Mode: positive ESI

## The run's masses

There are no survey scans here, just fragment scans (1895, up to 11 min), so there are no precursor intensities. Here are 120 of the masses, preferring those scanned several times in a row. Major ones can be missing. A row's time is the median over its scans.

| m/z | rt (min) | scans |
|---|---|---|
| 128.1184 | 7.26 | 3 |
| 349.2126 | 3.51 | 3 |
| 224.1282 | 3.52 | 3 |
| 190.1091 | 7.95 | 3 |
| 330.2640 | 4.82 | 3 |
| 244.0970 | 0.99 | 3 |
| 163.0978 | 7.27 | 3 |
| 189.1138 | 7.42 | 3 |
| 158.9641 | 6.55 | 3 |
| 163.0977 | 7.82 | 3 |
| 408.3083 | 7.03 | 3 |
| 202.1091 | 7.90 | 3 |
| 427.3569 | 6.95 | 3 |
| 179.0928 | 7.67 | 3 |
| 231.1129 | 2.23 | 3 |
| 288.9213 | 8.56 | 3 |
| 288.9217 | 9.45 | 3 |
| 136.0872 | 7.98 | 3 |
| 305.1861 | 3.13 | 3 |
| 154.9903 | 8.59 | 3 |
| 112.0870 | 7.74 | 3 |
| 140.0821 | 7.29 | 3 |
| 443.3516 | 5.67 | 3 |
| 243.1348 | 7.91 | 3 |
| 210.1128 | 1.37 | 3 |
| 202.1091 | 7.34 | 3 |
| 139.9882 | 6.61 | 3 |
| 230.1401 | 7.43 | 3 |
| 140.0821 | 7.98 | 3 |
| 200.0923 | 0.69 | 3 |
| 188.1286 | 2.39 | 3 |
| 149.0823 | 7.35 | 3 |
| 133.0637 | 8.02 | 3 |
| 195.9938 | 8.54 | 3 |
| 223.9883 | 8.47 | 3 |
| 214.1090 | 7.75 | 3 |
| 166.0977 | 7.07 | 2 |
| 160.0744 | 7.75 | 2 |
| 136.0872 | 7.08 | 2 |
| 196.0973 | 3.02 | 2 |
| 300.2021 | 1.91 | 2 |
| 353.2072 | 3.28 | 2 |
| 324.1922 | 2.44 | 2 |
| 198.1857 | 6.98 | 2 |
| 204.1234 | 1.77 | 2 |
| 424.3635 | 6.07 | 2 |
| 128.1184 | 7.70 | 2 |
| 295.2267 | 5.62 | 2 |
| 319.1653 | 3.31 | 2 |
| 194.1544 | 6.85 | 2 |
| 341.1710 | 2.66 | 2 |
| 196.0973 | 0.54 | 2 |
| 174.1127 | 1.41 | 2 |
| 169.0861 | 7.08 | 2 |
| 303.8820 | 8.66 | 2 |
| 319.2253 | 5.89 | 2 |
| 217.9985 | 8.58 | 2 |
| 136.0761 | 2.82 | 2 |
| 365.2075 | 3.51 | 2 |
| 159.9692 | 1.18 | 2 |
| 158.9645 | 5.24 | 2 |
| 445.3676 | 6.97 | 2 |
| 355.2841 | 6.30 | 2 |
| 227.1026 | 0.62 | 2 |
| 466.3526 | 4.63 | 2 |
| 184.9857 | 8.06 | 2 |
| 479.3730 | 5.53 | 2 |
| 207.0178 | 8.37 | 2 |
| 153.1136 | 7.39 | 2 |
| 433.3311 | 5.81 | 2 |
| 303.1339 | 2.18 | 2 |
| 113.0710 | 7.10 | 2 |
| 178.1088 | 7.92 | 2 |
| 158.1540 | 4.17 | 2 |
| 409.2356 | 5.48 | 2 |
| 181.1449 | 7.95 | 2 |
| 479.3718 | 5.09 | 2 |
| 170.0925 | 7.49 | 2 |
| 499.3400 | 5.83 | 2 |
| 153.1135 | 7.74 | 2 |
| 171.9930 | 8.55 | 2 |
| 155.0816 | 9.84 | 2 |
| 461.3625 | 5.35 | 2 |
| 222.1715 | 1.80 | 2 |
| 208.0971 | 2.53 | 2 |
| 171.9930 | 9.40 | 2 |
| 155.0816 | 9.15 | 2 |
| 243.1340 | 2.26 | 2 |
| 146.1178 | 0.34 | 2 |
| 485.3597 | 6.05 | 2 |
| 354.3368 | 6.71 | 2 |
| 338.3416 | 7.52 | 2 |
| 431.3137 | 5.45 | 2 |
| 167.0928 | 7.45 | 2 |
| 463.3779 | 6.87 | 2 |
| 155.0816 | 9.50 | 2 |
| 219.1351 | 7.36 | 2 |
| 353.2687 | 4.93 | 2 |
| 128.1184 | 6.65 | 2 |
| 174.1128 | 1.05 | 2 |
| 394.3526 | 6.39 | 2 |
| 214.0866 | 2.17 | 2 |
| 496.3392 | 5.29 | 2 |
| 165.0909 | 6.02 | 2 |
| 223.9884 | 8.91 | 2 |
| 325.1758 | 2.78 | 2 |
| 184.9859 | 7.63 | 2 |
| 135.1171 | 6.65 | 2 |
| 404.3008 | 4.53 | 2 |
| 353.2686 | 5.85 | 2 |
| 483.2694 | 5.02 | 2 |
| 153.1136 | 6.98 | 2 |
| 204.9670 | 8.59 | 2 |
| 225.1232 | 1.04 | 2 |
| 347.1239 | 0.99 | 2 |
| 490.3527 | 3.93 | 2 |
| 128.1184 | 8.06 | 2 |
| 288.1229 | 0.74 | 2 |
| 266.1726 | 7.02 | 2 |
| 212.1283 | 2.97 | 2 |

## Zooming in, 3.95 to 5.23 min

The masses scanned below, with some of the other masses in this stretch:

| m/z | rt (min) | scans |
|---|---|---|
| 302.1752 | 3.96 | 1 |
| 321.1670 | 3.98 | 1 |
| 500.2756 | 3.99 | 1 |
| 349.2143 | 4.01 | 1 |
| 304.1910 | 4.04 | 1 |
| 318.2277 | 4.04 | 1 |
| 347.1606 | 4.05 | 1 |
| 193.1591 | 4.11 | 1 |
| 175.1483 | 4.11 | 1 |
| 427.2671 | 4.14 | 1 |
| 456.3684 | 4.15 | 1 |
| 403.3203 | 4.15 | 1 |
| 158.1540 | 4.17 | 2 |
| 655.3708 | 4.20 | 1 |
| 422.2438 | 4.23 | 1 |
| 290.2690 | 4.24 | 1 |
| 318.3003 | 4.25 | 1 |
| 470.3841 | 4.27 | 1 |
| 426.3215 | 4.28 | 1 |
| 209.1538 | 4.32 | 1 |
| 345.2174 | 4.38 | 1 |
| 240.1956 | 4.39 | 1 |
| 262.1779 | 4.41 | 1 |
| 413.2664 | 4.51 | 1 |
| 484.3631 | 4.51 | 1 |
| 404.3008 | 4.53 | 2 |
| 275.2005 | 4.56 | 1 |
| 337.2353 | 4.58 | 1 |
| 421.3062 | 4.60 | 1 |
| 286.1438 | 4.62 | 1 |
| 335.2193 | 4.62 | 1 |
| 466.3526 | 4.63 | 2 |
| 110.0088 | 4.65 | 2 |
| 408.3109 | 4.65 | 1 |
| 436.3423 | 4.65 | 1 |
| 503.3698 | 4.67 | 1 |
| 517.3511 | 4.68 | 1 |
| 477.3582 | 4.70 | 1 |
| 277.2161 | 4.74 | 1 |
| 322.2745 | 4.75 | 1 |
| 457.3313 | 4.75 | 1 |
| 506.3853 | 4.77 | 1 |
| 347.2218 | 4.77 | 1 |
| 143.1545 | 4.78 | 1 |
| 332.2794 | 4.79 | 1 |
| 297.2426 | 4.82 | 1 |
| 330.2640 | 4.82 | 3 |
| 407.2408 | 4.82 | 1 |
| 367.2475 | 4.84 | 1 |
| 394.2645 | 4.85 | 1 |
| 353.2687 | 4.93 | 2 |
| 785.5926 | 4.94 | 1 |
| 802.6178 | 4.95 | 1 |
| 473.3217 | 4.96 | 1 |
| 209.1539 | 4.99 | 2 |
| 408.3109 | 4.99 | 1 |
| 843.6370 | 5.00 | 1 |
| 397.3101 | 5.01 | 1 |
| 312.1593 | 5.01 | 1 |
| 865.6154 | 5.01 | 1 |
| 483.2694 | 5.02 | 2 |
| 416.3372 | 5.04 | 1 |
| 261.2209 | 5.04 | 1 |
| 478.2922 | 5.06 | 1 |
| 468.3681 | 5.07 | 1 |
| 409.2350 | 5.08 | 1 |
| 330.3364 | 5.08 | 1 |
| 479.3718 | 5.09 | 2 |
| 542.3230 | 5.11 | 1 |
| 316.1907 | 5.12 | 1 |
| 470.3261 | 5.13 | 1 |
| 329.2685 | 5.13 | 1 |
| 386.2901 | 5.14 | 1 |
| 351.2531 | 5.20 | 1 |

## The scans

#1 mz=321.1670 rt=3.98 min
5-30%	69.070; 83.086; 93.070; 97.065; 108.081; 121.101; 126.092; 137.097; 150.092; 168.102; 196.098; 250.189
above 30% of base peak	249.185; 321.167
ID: Low-mass fragments fit 137.097 C9H13O+, 126.092 C7H12NO+, 121.101 C9H13+, 108.081 C7H10N+, 97.065 C6H9O+, 93.070 C7H9+, 83.086 C6H11+, 69.070 C5H9+.

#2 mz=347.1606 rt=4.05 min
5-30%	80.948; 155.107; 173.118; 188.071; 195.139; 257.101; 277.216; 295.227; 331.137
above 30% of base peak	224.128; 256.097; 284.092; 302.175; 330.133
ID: Ion formula probably C18H23N2O5+. Confidence 0.81.
Assigned peaks:
  155.107 C9H15O2+
  173.118 C9H17O3+
  188.071 C11H10NO2+
  195.139 C12H19O2+
  224.128 C12H18NO3+
  256.097 C15H14NO3+ (loss of C3H9NO2)
  284.092 C16H14NO4+
  330.133 C18H20NO5+ (loss of NH3)

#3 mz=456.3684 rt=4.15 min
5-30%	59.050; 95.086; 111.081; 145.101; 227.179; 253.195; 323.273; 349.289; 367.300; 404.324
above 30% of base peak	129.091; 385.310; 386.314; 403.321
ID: Tentatively CC(O)C(O)CCC(C)C1CCC2C3C(O)CC4CC(O)CCC4(C)C3CC(O)C12C or a related isomer (C26H46O5, [M+NH4]+). Confidence 0.52. Class: Steroids and steroid derivatives.
Ranked candidates for C26H46O5 [M+NH4]+:
  22% CC(O)C(O)CCC(C)C1CCC2C3C(O)CC4CC(O)CCC4(C)C3CC(O)C12C
  13% CC(CCC(O)CCO)C1CCC2C3C(O)CC4CC(O)CCC4(C)C3CC(O)C12C
  65% other
Assigned peaks:
  59.050 C3H7O+
  95.086 C7H11+
  111.081 C7H11O+
  129.091 C7H13O2+
  145.101 C11H13+
  227.179 C17H23+
  323.273 C24H35+
  367.300 C26H39O+
  385.310 C26H41O2+
  403.321 C26H43O3+ (loss of 2 H2O + NH3)

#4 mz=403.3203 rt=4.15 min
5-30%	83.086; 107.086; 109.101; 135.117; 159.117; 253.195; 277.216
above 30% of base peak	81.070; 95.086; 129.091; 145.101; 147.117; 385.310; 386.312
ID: Comes out with scan 3, and together they fit one molecule, C26H46O5, as [M+NH4]+ there and [M+H-2H2O]+ here. The ion is then C26H43O3+.
Assigned peaks:
  81.070 C6H9+
  83.086 C6H11+
  95.086 C7H11+
  107.086 C8H11+
  109.101 C8H13+
  129.091 C7H13O2+
  135.117 C10H15+
  145.101 C11H13+
  147.117 C11H15+
  159.117 C12H15+
  277.216 C18H29O2+
  385.310 C26H41O2+ (loss of H2O)

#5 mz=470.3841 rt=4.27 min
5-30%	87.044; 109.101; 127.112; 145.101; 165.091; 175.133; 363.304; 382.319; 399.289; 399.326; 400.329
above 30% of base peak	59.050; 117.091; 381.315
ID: Tentatively 5beta-cholestane-3alpha,7alpha,12alpha,24,26-pentol, CC(CO)C(O)CCC(C)C1CCC2C3C(O)CC4CC(O)CCC4(C)C3CC(O)C12C or a related isomer (C27H48O5, [M+NH4]+). Confidence 0.66.
Assigned peaks:
  59.050 C3H7O+
  87.044 C4H7O2+
  109.101 C8H13+
  117.091 C6H13O2+
  127.112 C8H15O+
  145.101 C11H13+
  165.091 C10H13O2+
  175.133 C9H19O3+
  381.315 C27H41O+
  399.326 C27H43O2+

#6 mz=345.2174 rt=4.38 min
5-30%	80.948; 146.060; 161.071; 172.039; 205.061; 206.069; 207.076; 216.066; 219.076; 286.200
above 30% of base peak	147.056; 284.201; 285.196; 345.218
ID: Ion C20H29N2O3+, likely [M+H]+ of C20H28N2O3; structure open. Confidence 0.85.
Assigned peaks:
  146.060 C9H8NO+
  147.056 C8H7N2O+
  161.071 C9H9N2O+
  172.039 C10H6NO2+
  205.061 C10H9N2O3+
  206.069 C10H10N2O3+•
  207.076 C10H11N2O3+
  216.066 C12H10NO3+
  219.076 C11H11N2O3+
  284.201 C19H26NO+ (loss of CH3NO2)
  285.196 C18H25N2O+ (loss of C2H4O2)
  345.218 C20H29N2O3+ (precursor)

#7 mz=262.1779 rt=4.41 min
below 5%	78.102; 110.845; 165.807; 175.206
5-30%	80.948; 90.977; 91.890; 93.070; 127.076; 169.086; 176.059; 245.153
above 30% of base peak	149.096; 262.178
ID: Composition C14H25NNaO2+; not identified further. Another ion of the same compound would help confirm this. Confidence 0.97.
Assigned peaks:
  93.070 C7H9+
  127.076 C7H11O2+
  149.096 C10H13O+
  262.178 C14H25NNaO2+ (precursor)

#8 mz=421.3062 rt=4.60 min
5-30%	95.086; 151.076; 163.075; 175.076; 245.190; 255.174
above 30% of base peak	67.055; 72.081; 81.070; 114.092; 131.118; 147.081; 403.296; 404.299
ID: Ion C24H41N2O4+, likely [M+H]+ of C24H40N2O4; structure open. Confidence 0.82.
Assigned peaks:
  67.055 C5H7+
  72.081 C4H10N+
  81.070 C6H9+
  95.086 C7H11+
  114.092 C6H12NO+
  131.118 C6H15N2O+
  147.081 C10H11O+
  151.076 C9H11O2+
  163.075 C10H11O2+
  175.076 C11H11O2+
  245.190 C17H25O+
  403.296 C24H39N2O3+ (loss of H2O)

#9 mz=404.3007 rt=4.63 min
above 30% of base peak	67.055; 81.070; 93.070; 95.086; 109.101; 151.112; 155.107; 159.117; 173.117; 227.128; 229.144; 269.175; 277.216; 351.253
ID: Ion C21H42NO6+, likely [M+NH4]+ of C21H38O6; structure open. Confidence 0.97.
Assigned peaks:
  67.055 C5H7+
  81.070 C6H9+
  93.070 C7H9+
  95.086 C7H11+
  109.101 C8H13+
  151.112 C10H15O+
  155.107 C9H15O2+
  159.117 C12H15+
  173.117 C9H17O3+
  229.144 C12H21O4+
  277.216 C18H29O2+
  351.253 C21H35O4+ (loss of 2 H2O + NH3)

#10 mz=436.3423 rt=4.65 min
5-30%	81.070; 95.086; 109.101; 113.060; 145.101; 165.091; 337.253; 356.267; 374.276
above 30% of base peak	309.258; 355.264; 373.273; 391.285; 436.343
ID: Ion C26H46NO4+, likely [M+NH4]+ of C26H42O4; structure open. Confidence 0.87. Class: Steroids and steroid derivatives.
Ranked candidates for C26H42O4 [M+NH4]+:
  13% CCOC(=O)CCC(C)C1CCC2C3CCC4CC(O)CCC4(C)C3CC(=O)C12C (in silico)
  6% COC(=O)CCC(C)C1CCC2C3CCC4CC(OC)CCC4(C)C3CC(=O)C12C
  81% other
Assigned peaks:
  81.070 C6H9+
  95.086 C7H11+
  109.101 C8H13+
  113.060 C6H9O2+
  145.101 C11H13+
  165.091 C10H13O2+
  309.258 C23H33+
  337.253 C24H33O+
  355.264 C24H35O2+
  373.273 C24H37O3+
  391.285 C24H39O4+ (loss of C2H7N)
  436.343 C26H46NO4+ (precursor)

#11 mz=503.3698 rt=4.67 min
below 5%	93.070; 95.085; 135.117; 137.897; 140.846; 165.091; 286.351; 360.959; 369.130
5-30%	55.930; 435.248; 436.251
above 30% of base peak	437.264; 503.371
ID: Low-mass fragments fit 135.117 C10H15+, 95.085 C7H11+, 93.070 C7H9+.

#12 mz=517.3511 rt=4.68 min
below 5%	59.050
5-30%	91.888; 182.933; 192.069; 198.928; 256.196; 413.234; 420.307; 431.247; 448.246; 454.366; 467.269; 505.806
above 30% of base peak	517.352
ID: Ion formula probably C29H50NaO6+. Another ion of the same compound would help confirm this.

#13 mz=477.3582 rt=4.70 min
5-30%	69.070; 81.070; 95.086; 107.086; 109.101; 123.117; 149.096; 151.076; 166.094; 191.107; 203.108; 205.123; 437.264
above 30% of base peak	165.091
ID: Ion formula probably C29H49O5+. A better scan would help confirm this. Confidence 0.77.
Assigned peaks:
  69.070 C5H9+
  81.070 C6H9+
  95.086 C7H11+
  107.086 C8H11+
  109.101 C8H13+
  123.117 C9H15+
  149.096 C10H13O+
  151.076 C9H11O2+
  165.091 C10H13O2+
  191.107 C12H15O2+
  203.108 C13H15O2+
  205.123 C13H17O2+

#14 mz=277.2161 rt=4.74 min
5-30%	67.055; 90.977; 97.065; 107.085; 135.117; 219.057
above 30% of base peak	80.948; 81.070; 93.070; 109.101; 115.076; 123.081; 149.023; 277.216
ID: Composition C18H29O2+; not identified further. Confidence 0.92.
Assigned peaks:
  67.055 C5H7+
  81.070 C6H9+
  93.070 C7H9+
  97.065 C6H9O+
  107.085 C8H11+
  109.101 C8H13+
  115.076 C6H11O2+
  123.081 C8H11O+
  135.117 C10H15+
  277.216 C18H29O2+ (precursor)

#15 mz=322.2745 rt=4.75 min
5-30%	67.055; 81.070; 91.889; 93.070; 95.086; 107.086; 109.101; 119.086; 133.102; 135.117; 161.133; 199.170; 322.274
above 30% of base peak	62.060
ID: N-acylethanolamine; NAE 18:3; C20H35NO2; [M+H]+.
Assigned peaks:
  62.060 C2H8NO+
  67.055 C5H7+
  81.070 C6H9+
  93.070 C7H9+
  95.086 C7H11+
  107.086 C8H11+
  109.101 C8H13+
  119.086 C9H11+
  133.102 C10H13+
  135.117 C10H15+
  161.133 C12H17+
  199.170 C12H23O2+
  322.274 C20H36NO2+ (precursor)

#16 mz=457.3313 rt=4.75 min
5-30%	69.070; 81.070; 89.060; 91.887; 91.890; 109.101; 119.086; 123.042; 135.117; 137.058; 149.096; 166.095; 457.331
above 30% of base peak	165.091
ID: Ion formula probably C27H46NaO4+. Confidence 0.71.
Ranked candidates for C27H46O4 [M+Na]+:
  14% Cc1c(C)c2c(c(C)c1O)CCC(C)(CCCC(C)CCCC(C)(O)CCC(C)O)O2 (in silico)
  7% Cc1cc(O)cc2c1OC(C)(CCCC(C)CCCC(C)CCCC(CO)CO)CC2
  79% other
Assigned peaks:
  69.070 C5H9+
  81.070 C6H9+
  109.101 C8H13+
  119.086 C9H11+
  123.042 C5H8NaO2+
  135.117 C10H15+
  137.058 C6H10NaO2+
  149.096 C10H13O+
  165.091 C10H13O2+
  457.331 C27H46NaO4+ (precursor)

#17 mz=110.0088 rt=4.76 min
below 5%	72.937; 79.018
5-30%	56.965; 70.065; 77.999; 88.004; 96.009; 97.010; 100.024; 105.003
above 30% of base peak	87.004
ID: Likely magnesium adduct ion: MgC3H4NO2+. Confidence 0.94.

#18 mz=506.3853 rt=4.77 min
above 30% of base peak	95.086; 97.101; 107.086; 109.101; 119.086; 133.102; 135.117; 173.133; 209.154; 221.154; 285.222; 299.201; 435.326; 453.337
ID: Ion formula probably C30H52NO5+. A better scan would help confirm this. Confidence 0.71.
Assigned peaks:
  95.086 C7H11+
  97.101 C7H13+
  107.086 C8H11+
  109.101 C8H13+
  119.086 C9H11+
  133.102 C10H13+
  135.117 C10H15+
  173.133 C13H17+
  209.154 C13H21O2+
  221.154 C14H21O2+
  285.222 C20H29O+
  435.326 C30H43O2+
  453.337 C30H45O3+ (loss of 2 H2O + NH3)

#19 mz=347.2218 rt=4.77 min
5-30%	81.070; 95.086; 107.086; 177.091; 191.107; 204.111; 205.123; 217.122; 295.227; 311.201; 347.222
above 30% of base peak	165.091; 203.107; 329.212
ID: Composition C21H31O4+; not identified further. Confidence 1.00.
Assigned peaks:
  81.070 C6H9+
  95.086 C7H11+
  107.086 C8H11+
  165.091 C10H13O2+
  177.091 C11H13O2+
  191.107 C12H15O2+
  203.107 C13H15O2+
  205.123 C13H17O2+
  217.122 C14H17O2+
  311.201 C21H27O2+ (loss of 2 H2O)
  329.212 C21H29O3+ (loss of H2O)
  347.222 C21H31O4+ (precursor)

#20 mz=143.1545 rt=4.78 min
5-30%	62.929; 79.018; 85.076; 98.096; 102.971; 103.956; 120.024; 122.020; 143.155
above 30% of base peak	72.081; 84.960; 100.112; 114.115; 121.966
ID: Ion C8H19N2+, likely [M+H]+ of C8H18N2; structure open. Much of the strong signal is not assigned to this ion.

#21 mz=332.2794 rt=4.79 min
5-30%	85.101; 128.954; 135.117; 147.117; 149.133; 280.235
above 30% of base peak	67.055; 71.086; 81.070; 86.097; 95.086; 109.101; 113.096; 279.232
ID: Composition C18H38NO4+; not identified further. Confidence 1.00.
Assigned peaks:
  67.055 C5H7+
  71.086 C5H11+
  81.070 C6H9+
  85.101 C6H13+
  95.086 C7H11+
  109.101 C8H13+
  113.096 C7H13O+
  135.117 C10H15+
  147.117 C11H15+
  149.133 C11H17+
  279.232 C18H31O2+ (loss of 2 H2O + NH3)

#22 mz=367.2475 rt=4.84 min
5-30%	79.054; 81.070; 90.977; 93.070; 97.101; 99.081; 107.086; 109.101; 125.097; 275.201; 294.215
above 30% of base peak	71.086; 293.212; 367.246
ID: Composition C21H35O5+; not identified further. Confidence 0.96.
Assigned peaks:
  71.086 C5H11+
  79.054 C6H7+
  81.070 C6H9+
  93.070 C7H9+
  97.101 C7H13+
  99.081 C6H11O+
  107.086 C8H11+
  109.101 C8H13+
  125.097 C8H13O+
  275.201 C18H27O2+ (loss of C3H8O3)
  293.212 C18H29O3+ (loss of C3H6O2)
  367.246 C21H35O5+ (precursor)

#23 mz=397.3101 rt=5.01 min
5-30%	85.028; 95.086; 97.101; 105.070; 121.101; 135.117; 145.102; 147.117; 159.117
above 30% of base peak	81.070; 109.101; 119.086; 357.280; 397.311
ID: Composition C27H41O2+; not identified further. Confidence 1.00. Class: Steroids and steroid derivatives.
Assigned peaks:
  81.070 C6H9+
  85.028 C4H5O2+
  95.086 C7H11+
  97.101 C7H13+
  105.070 C8H9+
  109.101 C8H13+
  119.086 C9H11+
  121.101 C9H13+
  135.117 C10H15+
  145.102 C11H13+
  147.117 C11H15+
  159.117 C12H15+
  357.280 C24H37O2+ (loss of C3H4)
  397.311 C27H41O2+ (precursor)

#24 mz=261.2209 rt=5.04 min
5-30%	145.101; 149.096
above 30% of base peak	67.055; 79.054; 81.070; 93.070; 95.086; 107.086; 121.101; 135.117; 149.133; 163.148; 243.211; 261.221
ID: Composition C18H29O+; not identified further. Confidence 1.00.
Assigned peaks:
  67.055 C5H7+
  79.054 C6H7+
  81.070 C6H9+
  93.070 C7H9+
  95.086 C7H11+
  107.086 C8H11+
  121.101 C9H13+
  135.117 C10H15+
  145.101 C11H13+
  149.096 C10H13O+
  149.133 C11H17+
  163.148 C12H19+ (loss of C6H10O)
  243.211 C18H27+ (loss of H2O)
  261.221 C18H29O+ (precursor)

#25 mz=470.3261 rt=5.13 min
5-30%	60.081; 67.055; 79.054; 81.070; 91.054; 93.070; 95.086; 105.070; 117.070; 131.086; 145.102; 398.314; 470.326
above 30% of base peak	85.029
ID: Composition C29H44NO4+; not identified further. Confidence 0.99. Class: Fatty Acyls.
Assigned peaks:
  60.081 C3H10N+
  67.055 C5H7+
  79.054 C6H7+
  81.070 C6H9+
  85.029 C4H5O2+
  91.054 C7H7+
  93.070 C7H9+
  95.086 C7H11+
  105.070 C8H9+
  117.070 C9H9+
  131.086 C10H11+
  145.102 C11H13+
  470.326 C29H44NO4+ (precursor)

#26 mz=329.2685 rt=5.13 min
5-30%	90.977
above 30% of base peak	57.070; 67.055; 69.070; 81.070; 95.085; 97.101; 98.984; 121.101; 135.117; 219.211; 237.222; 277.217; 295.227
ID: Probably MG 16:1, C19H36O4, as [M+H]+. Confidence 0.84.
Assigned peaks:
  57.070 C4H9+
  67.055 C5H7+
  69.070 C5H9+
  81.070 C6H9+
  95.085 C7H11+
  97.101 C7H13+
  121.101 C9H13+
  135.117 C10H15+
  219.211 C16H27+
  237.222 C16H29O+ (loss of C3H8O3)
  277.217 C18H29O2+
  295.227 C18H31O3+

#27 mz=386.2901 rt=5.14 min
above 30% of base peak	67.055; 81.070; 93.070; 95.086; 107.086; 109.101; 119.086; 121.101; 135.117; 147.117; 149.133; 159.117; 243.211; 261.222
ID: Composition C21H40NO5+; not identified further. Confidence 0.99. Class: Fatty Acyls.
Assigned peaks:
  67.055 C5H7+
  81.070 C6H9+
  93.070 C7H9+
  95.086 C7H11+
  107.086 C8H11+
  109.101 C8H13+
  119.086 C9H11+
  121.101 C9H13+
  135.117 C10H15+
  147.117 C11H15+
  149.133 C11H17+
  159.117 C12H15+
  243.211 C18H27+
  261.222 C18H29O+

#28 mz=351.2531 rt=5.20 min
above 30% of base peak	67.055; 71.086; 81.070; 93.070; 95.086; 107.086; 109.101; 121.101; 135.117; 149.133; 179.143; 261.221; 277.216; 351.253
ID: Composition C21H35O4+; not identified further. Confidence 1.00.
Assigned peaks:
  67.055 C5H7+
  71.086 C5H11+
  81.070 C6H9+
  93.070 C7H9+
  95.086 C7H11+
  107.086 C8H11+
  109.101 C8H13+
  121.101 C9H13+
  135.117 C10H15+
  149.133 C11H17+
  179.143 C12H19O+
  261.221 C18H29O+ (loss of C3H6O3)
  277.216 C18H29O2+ (loss of C3H6O2)
  351.253 C21H35O4+ (precursor)

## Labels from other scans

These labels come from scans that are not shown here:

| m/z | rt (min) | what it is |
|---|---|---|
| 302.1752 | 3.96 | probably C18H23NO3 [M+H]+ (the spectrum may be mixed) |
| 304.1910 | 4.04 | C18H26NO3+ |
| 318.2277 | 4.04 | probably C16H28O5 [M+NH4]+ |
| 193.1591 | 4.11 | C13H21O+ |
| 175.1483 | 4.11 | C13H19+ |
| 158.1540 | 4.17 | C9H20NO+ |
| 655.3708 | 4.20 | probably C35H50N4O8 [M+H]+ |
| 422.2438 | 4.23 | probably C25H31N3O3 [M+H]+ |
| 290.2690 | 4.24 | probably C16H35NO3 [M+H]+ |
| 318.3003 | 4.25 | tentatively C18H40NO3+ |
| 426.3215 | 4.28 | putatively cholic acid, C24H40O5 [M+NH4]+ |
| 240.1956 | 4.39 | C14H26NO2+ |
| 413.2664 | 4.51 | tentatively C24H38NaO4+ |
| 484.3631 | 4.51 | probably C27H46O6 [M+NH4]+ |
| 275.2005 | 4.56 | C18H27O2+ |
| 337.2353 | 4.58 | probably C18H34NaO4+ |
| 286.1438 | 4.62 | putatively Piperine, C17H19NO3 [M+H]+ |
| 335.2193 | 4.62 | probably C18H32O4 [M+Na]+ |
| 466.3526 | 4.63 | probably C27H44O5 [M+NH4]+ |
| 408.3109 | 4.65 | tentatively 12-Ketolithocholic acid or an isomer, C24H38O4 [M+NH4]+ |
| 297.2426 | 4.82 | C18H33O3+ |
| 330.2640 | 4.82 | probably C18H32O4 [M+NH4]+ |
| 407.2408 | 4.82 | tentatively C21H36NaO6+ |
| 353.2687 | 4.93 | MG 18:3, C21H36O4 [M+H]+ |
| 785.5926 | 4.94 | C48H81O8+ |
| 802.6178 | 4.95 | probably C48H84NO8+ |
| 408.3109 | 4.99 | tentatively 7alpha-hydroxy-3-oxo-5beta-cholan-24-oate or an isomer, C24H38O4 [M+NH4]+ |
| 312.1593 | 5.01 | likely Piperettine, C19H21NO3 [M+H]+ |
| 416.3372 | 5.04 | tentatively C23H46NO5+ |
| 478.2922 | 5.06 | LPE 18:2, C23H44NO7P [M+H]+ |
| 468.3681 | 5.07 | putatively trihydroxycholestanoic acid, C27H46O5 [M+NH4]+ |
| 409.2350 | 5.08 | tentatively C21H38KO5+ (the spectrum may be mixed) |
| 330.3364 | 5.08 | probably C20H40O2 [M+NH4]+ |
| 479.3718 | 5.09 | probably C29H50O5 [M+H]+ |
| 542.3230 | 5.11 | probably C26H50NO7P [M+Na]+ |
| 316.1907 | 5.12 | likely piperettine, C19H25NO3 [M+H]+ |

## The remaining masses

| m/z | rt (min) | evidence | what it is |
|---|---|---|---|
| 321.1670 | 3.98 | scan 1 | unknown |
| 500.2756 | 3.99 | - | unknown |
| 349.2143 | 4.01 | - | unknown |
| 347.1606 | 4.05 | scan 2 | tentatively C18H23N2O5+ |
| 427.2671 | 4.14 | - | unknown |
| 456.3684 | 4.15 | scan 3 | tentatively CC(O)C(O)CCC(C)C1CCC2C3C(O)CC4CC(O)CCC4(C)C3CC(O)C12C or an isomer, C26H46O5 [M+NH4]+ |
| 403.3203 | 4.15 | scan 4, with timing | probably [M+H-2H2O]+ of the molecule that gives 456.3684 (C26H46O5) |
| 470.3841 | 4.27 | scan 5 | tentatively 5beta-cholestane-3alpha,7alpha,12alpha,24,26-pentol or an isomer, C27H48O5 [M+NH4]+ |
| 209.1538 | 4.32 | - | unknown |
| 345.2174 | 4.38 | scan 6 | probably C20H28N2O3 [M+H]+ |
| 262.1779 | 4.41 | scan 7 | probably C14H25NNaO2+ |
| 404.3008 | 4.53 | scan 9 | probably C21H38O6 [M+NH4]+ |
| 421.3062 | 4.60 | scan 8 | probably C24H40N2O4 [M+H]+ |
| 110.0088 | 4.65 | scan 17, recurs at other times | probably a magnesium adduct ion (perhaps background, or a peak's tail) |
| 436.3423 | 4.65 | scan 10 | probably C26H42O4 [M+NH4]+ |
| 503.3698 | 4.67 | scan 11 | unknown |
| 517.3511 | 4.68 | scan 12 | tentatively C29H50NaO6+ |
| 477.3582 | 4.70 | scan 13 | tentatively C29H49O5+ |
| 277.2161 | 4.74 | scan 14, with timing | probably [M+H-2H2O]+ of the molecule that gives 330.2640 (C18H32O4) |
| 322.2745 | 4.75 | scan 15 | NAE 18:3, C20H35NO2 [M+H]+ |
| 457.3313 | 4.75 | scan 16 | tentatively C27H46NaO4+ |
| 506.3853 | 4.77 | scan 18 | tentatively C30H52NO5+ |
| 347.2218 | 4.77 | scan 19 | C21H31O4+ |
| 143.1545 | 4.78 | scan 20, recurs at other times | probably C8H18N2 [M+H]+ (the spectrum may be mixed) (perhaps background, or a peak's tail) |
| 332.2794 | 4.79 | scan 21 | C18H38NO4+ |
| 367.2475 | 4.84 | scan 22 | C21H35O5+ |
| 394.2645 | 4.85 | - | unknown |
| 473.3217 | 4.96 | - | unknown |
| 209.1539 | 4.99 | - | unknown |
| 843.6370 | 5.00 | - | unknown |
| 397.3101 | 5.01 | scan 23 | C27H41O2+ |
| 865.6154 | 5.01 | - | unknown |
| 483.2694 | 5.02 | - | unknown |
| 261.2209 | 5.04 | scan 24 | C18H29O+ |
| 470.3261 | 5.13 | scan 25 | C29H44NO4+ |
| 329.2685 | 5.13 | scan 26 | likely MG 16:1, C19H36O4 [M+H]+ |
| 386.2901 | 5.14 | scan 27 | C21H40NO5+ |
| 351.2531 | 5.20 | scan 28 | C21H35O4+ |

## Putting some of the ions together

- At 4.15 min, 2 masses probably come from one molecule, tentatively CC(O)C(O)CCC(C)C1CCC2C3C(O)CC4CC(O)CCC4(C)C3CC(O)C12C or an isomer (C26H46O5): 456.3684 [M+NH4]+ and 403.3203 [M+H-2H2O]+.
- At 4.82 min, 2 masses probably come from one molecule, C18H32O4: 330.2640 [M+NH4]+ and 277.2161 [M+H-2H2O]+.